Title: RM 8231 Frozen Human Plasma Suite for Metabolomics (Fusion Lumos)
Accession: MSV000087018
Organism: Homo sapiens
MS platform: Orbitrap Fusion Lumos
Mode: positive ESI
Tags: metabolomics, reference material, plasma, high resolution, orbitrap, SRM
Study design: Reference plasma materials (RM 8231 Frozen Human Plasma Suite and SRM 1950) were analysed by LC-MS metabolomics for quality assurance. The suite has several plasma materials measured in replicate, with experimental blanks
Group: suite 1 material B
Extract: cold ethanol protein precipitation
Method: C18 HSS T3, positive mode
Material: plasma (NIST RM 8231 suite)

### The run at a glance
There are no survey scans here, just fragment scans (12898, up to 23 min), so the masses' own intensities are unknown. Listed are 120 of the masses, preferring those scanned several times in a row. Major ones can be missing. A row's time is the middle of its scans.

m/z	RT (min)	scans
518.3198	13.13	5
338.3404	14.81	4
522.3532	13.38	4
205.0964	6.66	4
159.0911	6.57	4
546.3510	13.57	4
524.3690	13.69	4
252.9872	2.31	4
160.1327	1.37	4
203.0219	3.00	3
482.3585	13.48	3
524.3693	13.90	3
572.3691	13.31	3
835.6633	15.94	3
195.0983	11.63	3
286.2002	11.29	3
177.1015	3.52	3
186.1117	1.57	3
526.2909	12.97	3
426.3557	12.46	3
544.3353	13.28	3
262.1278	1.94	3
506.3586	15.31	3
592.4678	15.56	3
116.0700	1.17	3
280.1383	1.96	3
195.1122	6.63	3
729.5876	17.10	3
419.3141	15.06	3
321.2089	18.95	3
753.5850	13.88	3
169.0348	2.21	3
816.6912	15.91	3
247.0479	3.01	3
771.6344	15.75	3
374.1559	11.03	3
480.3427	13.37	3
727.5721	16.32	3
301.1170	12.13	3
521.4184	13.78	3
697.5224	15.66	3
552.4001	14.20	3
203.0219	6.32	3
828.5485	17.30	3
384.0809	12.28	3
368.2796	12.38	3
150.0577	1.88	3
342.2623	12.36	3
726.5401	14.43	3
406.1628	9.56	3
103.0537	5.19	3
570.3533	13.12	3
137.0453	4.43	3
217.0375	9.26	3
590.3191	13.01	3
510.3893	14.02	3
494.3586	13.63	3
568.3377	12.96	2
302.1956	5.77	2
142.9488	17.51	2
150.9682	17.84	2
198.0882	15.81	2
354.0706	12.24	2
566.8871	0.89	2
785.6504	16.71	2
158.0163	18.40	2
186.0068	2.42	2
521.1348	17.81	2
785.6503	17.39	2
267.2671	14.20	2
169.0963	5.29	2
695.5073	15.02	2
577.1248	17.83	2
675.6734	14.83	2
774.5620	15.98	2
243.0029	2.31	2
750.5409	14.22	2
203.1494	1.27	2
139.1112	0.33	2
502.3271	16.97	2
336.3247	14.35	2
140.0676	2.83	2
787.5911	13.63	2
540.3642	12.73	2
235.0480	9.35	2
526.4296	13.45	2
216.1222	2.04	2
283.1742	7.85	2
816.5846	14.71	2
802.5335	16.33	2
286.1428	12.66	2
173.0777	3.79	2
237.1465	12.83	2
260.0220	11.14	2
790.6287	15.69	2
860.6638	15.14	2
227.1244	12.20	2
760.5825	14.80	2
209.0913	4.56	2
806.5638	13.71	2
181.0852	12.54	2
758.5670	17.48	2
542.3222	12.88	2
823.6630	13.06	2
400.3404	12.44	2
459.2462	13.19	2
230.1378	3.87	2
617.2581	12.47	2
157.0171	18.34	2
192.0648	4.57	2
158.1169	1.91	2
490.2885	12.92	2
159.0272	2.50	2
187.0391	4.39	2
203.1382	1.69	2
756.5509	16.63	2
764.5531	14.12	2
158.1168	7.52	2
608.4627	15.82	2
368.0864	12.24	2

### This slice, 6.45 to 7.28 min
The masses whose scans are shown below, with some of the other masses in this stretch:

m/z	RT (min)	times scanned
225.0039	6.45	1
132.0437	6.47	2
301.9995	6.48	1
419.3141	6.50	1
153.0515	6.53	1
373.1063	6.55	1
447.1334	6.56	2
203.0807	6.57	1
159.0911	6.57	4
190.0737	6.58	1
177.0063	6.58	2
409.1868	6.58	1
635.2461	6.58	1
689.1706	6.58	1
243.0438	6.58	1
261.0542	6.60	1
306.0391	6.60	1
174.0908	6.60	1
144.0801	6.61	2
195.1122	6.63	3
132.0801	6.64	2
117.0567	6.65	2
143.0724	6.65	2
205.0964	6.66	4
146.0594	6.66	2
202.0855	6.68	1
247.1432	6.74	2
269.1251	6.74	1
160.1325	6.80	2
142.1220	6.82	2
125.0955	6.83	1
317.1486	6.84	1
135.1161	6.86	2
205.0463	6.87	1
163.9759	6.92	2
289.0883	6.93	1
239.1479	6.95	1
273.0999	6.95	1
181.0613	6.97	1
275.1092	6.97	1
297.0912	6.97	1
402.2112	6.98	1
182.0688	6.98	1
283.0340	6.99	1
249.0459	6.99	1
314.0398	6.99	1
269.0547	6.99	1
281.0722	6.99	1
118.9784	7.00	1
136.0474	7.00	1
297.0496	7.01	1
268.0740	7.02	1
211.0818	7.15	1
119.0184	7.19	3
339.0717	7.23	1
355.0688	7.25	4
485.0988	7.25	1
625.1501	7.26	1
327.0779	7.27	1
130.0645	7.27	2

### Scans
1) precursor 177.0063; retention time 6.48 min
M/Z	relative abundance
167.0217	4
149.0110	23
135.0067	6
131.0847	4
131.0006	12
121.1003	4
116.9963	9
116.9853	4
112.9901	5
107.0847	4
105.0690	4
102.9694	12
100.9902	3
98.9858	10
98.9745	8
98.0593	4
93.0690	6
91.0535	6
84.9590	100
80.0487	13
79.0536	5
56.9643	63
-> Likely calcium adduct ion: CaC4H9O5+. (p = 0.90)

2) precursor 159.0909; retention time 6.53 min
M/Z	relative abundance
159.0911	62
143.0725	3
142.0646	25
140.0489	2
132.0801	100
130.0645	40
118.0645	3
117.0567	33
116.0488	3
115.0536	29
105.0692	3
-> The ion is C10H11N2+. (p = 1.00).
Fragment ions:
- 115.0536 C9H7+ (CH4N2 lost)
- 117.0567 C8H7N+•
- 130.0645 C9H8N+ (CH3N lost)
- 132.0801 C9H10N+ (HCN lost)
- 142.0646 C10H8N+ (NH3 lost)
- 159.0911 C10H11N2+ (precursor)

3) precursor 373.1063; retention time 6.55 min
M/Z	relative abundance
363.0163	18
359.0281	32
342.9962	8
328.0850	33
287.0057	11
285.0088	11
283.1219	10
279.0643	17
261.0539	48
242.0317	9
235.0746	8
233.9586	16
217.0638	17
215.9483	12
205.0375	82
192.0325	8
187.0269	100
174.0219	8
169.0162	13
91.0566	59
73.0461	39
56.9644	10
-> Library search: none. Formula: undetermined. Neutral losses: CH3NO to 328.0850.

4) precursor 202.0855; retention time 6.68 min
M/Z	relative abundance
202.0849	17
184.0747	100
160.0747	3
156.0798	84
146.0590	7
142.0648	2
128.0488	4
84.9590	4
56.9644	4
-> Best formula C12H11NO2 as [M+H]+; not identified further.
Fragment ions:
- 146.0590 C9H8NO+ (C3H4O lost)
- 156.0798 C11H10N+ (CH2O2 lost)
- 184.0747 C12H10NO+ (H2O lost)
- 202.0849 C12H12NO2+ (precursor)

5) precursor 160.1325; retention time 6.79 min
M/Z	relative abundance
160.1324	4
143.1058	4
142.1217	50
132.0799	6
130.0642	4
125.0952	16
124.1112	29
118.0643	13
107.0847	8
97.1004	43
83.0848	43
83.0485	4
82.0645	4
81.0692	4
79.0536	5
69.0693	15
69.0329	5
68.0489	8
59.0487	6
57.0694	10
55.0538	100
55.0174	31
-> [M+H]+, C8H17NO2, CC(C)CC(CN)CC(=O)O, Pregabalin [level 2] No standard was run, so an isomer is possible. Belongs to Carboxylic acids and derivatives.
Fragment ions:
- 55.0174 C3H3O+
- 55.0538 C4H7+ (C4H11NO2 lost)
- 57.0694 C4H9+ (C4H9NO2 lost)
- 59.0487 C3H7O+ (C5H11NO lost)
- 68.0489 C4H6N+
- 69.0329 C4H5O+
- 69.0693 C5H9+ (C3H9NO2 lost)
- 79.0536 C6H7+
- 81.0692 C6H9+
- 82.0645 C5H8N+
- 83.0848 C6H11+ (C2H7NO2 lost)
- 97.1004 C7H13+ (CH5NO2 lost)
- 107.0847 C8H11+ (2 H2O + NH3 lost)
- 124.1112 C8H14N+ (2 H2O lost)
- 125.0952 C8H13O+ (H2O + NH3 lost)
- 142.1217 C8H16NO+ (H2O lost)
- 143.1058 C8H15O2+ (NH3 lost)
- 160.1324 C8H18NO2+ (precursor)

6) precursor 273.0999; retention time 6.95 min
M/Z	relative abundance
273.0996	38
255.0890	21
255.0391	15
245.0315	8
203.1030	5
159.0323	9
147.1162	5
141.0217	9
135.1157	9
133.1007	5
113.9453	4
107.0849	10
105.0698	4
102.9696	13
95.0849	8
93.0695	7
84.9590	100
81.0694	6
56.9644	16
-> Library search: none. Formula: undetermined. Neutral losses: H2O to 255.0890. Fragments with one fitting formula: 135.1157 C10H15+, 107.0849 C8H11+, 95.0849 C7H11+, 93.0695 C7H9+, 81.0694 C6H9+.

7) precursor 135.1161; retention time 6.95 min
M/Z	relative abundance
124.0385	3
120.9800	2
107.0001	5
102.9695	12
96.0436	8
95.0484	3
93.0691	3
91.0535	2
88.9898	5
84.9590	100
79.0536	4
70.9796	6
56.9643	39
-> Tentative composition C10H15+. This ion alone may not settle the call. Much of the strong signal is not assigned to this ion.

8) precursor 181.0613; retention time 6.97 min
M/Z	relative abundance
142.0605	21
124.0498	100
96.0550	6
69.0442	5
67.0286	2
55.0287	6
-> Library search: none. Formula: undetermined. Fragments with one fitting formula: 69.0442 C3H5N2+, 55.0287 C2H3N2+.

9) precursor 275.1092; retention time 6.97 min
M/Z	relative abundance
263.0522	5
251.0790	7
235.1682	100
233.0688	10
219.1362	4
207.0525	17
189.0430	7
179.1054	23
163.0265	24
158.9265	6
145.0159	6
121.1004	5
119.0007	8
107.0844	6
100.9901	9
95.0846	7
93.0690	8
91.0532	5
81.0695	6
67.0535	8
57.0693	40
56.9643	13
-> Likely calcium adduct ion: CaC10H23N2O2S+. (p = 0.56)

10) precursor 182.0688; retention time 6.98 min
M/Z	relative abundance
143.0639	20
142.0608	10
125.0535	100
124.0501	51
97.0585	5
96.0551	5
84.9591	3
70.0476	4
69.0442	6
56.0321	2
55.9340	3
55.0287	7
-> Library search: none. Formula: undetermined. Fragments with one fitting formula: 55.0287 C2H3N2+.

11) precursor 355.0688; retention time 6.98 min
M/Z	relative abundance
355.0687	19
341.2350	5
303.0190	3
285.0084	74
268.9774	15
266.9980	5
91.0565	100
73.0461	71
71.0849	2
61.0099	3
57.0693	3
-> Likely siloxane background ion. (p = 0.95)

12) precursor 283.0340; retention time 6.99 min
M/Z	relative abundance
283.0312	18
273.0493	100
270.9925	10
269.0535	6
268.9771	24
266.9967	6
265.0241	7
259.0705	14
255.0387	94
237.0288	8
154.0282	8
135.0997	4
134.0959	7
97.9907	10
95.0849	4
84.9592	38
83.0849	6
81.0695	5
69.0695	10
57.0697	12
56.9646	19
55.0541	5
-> Likely calcium adduct ion: CaC8H11N4O5+. (p = 0.64)

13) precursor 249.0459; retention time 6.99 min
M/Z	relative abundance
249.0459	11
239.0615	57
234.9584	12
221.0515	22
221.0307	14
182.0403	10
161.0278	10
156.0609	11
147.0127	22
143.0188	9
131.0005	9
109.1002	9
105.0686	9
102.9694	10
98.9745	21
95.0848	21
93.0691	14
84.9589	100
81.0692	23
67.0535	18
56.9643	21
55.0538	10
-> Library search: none. Formula: undetermined. Neutral losses: CO to 221.0515. Fragments with one fitting formula: 67.0535 C5H7+, 55.0538 C4H7+.

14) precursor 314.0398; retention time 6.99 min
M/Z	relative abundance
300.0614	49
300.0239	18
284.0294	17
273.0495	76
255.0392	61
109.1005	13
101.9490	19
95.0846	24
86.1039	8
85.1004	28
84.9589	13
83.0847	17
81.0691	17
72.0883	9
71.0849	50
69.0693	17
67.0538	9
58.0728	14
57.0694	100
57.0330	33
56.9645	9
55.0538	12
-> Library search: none. Formula: undetermined. Neutral losses: CH2O to 284.0294. Fragments with one fitting formula: 109.1005 C8H13+, 95.0846 C7H11+, 85.1004 C6H13+, 83.0847 C6H11+, 81.0691 C6H9+, 71.0849 C5H11+, 69.0693 C5H9+, 67.0538 C5H7+, 57.0694 C4H9+, 57.0330 C3H5O+, 55.0538 C4H7+.

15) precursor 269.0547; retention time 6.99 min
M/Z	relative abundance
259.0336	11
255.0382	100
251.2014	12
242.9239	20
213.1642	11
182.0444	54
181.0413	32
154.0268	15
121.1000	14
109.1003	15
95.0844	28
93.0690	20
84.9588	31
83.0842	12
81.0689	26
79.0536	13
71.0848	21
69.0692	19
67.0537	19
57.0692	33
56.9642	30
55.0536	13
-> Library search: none. Formula: undetermined. Fragments with one fitting formula: 121.1000 C9H13+, 109.1003 C8H13+, 95.0844 C7H11+, 93.0690 C7H9+, 81.0689 C6H9+, 79.0536 C6H7+, 69.0692 C5H9+, 67.0537 C5H7+, 57.0692 C4H9+, 55.0536 C4H7+.

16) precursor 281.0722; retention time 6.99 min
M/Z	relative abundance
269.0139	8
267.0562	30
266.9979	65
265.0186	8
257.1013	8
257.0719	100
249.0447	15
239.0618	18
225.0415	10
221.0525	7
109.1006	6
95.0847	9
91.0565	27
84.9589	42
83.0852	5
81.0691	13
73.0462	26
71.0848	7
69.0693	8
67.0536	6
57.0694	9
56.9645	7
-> Likely siloxane background ion. A better scan would help confirm this. (p = 0.88)

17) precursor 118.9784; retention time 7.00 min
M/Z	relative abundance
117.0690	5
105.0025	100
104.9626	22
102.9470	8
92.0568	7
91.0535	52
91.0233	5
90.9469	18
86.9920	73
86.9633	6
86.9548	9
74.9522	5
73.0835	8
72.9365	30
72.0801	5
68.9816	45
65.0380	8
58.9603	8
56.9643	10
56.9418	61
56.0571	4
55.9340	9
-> Likely iron adduct ion: FeC2H7O2+. (p = 0.97)

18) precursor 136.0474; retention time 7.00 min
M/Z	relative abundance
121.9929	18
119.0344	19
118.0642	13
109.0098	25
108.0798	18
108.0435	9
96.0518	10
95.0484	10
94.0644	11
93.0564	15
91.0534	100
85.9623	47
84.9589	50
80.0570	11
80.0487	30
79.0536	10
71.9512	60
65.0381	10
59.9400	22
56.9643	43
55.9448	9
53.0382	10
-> The ion is C4H7N3NaO+. This ion alone may not settle the call. Much of the strong signal is not assigned to this ion.

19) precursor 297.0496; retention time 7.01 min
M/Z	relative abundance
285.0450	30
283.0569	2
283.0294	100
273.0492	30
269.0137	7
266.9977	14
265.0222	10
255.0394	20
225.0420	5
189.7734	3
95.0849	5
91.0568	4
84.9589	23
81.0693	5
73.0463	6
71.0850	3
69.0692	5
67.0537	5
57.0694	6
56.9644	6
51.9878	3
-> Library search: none. Formula: undetermined. Neutral losses: C2H2O to 255.0394. Fragments with one fitting formula: 95.0849 C7H11+, 81.0693 C6H9+, 69.0692 C5H9+, 57.0694 C4H9+.

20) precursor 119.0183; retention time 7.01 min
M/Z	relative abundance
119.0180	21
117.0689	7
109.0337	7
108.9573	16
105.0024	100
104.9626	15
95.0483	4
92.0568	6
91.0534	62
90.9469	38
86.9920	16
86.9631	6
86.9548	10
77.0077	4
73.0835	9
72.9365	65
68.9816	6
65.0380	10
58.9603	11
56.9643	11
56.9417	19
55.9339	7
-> Likely magnesium adduct ion: MgC2H7O4+. (p = 0.87)

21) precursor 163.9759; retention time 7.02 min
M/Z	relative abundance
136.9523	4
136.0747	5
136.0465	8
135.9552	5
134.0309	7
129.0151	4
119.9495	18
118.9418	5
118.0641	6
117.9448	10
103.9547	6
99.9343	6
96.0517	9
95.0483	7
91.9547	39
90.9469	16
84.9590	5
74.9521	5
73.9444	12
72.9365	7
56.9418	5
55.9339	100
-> Likely inorganic or metal-containing ion. (p = 0.80)

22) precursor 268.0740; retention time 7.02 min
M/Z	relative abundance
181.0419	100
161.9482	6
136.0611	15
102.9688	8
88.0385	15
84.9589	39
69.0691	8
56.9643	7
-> Ion C11H14N3O3S+, likely [M+H]+ of C11H13N3O3S; structure open. (p = 0.73).
Fragment ions:
- 69.0691 C5H9+ (C6H5N3O3S lost)
- 88.0385 C3H6NO2+ (C8H8N2OS lost)
- 136.0611 C7H8N2O+•
- 181.0419 C8H9N2OS+ (C3H5NO2 lost)
Candidates for C11H13N3O3S [M+H]+, with the chance of each:
- Cc1sc2ncn(CC(N)C(=O)O)c(=O)c2c1C, p=14%
- COc1ccc2nc(SCC(N)C(=O)O)[nH]c2c1, p=11%
- none of these, p=75%

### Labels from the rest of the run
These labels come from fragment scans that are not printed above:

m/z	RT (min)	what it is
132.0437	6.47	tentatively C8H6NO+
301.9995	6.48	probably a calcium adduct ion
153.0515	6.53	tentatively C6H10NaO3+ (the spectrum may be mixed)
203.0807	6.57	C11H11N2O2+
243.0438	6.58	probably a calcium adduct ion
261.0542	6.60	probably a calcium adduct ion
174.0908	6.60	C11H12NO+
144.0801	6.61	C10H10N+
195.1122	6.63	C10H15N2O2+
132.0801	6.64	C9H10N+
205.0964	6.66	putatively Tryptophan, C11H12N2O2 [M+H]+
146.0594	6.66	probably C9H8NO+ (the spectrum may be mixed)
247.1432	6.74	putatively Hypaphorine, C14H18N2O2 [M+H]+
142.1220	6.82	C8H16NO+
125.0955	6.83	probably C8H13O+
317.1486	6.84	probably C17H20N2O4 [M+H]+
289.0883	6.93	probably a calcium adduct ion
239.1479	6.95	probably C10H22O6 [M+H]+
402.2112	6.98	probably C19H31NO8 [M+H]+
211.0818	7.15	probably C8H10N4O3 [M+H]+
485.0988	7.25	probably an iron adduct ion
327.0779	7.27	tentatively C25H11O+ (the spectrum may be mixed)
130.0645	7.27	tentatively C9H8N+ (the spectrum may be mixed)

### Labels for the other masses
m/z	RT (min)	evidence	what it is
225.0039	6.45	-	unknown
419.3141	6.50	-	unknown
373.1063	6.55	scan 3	unknown
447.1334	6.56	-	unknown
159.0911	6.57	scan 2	C10H11N2+
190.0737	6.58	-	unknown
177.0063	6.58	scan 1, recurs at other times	probably a calcium adduct ion (perhaps background, or a peak's tail)
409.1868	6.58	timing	probably [2M+H]+ of the molecule that gives 205.0964 (putatively Tryptophan)
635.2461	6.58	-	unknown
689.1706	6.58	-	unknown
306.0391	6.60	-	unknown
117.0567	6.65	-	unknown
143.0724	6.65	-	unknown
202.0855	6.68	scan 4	probably C12H11NO2 [M+H]+
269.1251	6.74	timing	probably [M+Na]+ of the molecule that gives 247.1432 (putatively Hypaphorine)
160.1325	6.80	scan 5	putatively Pregabalin, C8H17NO2 [M+H]+
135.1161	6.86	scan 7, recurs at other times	tentatively C10H15+ (the spectrum may be mixed) (perhaps background, or a peak's tail)
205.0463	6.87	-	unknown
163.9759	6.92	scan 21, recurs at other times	probably an inorganic or metal-containing ion (perhaps background, or a peak's tail)
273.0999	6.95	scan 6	unknown
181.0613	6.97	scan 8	unknown
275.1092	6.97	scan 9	probably a calcium adduct ion
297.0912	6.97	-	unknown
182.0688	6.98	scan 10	unknown
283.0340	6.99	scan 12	probably a calcium adduct ion
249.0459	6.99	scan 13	unknown
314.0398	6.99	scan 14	unknown
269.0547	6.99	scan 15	unknown
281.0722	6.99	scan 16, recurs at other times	probably a siloxane background ion (perhaps background, or a peak's tail)
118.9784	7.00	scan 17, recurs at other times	probably an iron adduct ion (perhaps background, or a peak's tail)
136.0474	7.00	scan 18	probably C4H7N3NaO+ (the spectrum may be mixed)
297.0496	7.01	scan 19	unknown
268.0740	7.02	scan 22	probably C11H13N3O3S [M+H]+
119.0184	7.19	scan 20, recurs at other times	probably a magnesium adduct ion (perhaps background, or a peak's tail)
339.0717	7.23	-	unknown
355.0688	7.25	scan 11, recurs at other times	probably a siloxane background ion (perhaps background, or a peak's tail)
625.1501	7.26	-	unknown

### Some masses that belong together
- At 6.66 min, 2 masses probably come from one molecule, putatively Tryptophan (C11H12N2O2): 205.0964 [M+H]+ and 409.1868 [2M+H]+.
- At 6.74 min, 2 masses probably come from one molecule, putatively Hypaphorine (C14H18N2O2): 247.1432 [M+H]+ and 269.1251 [M+Na]+.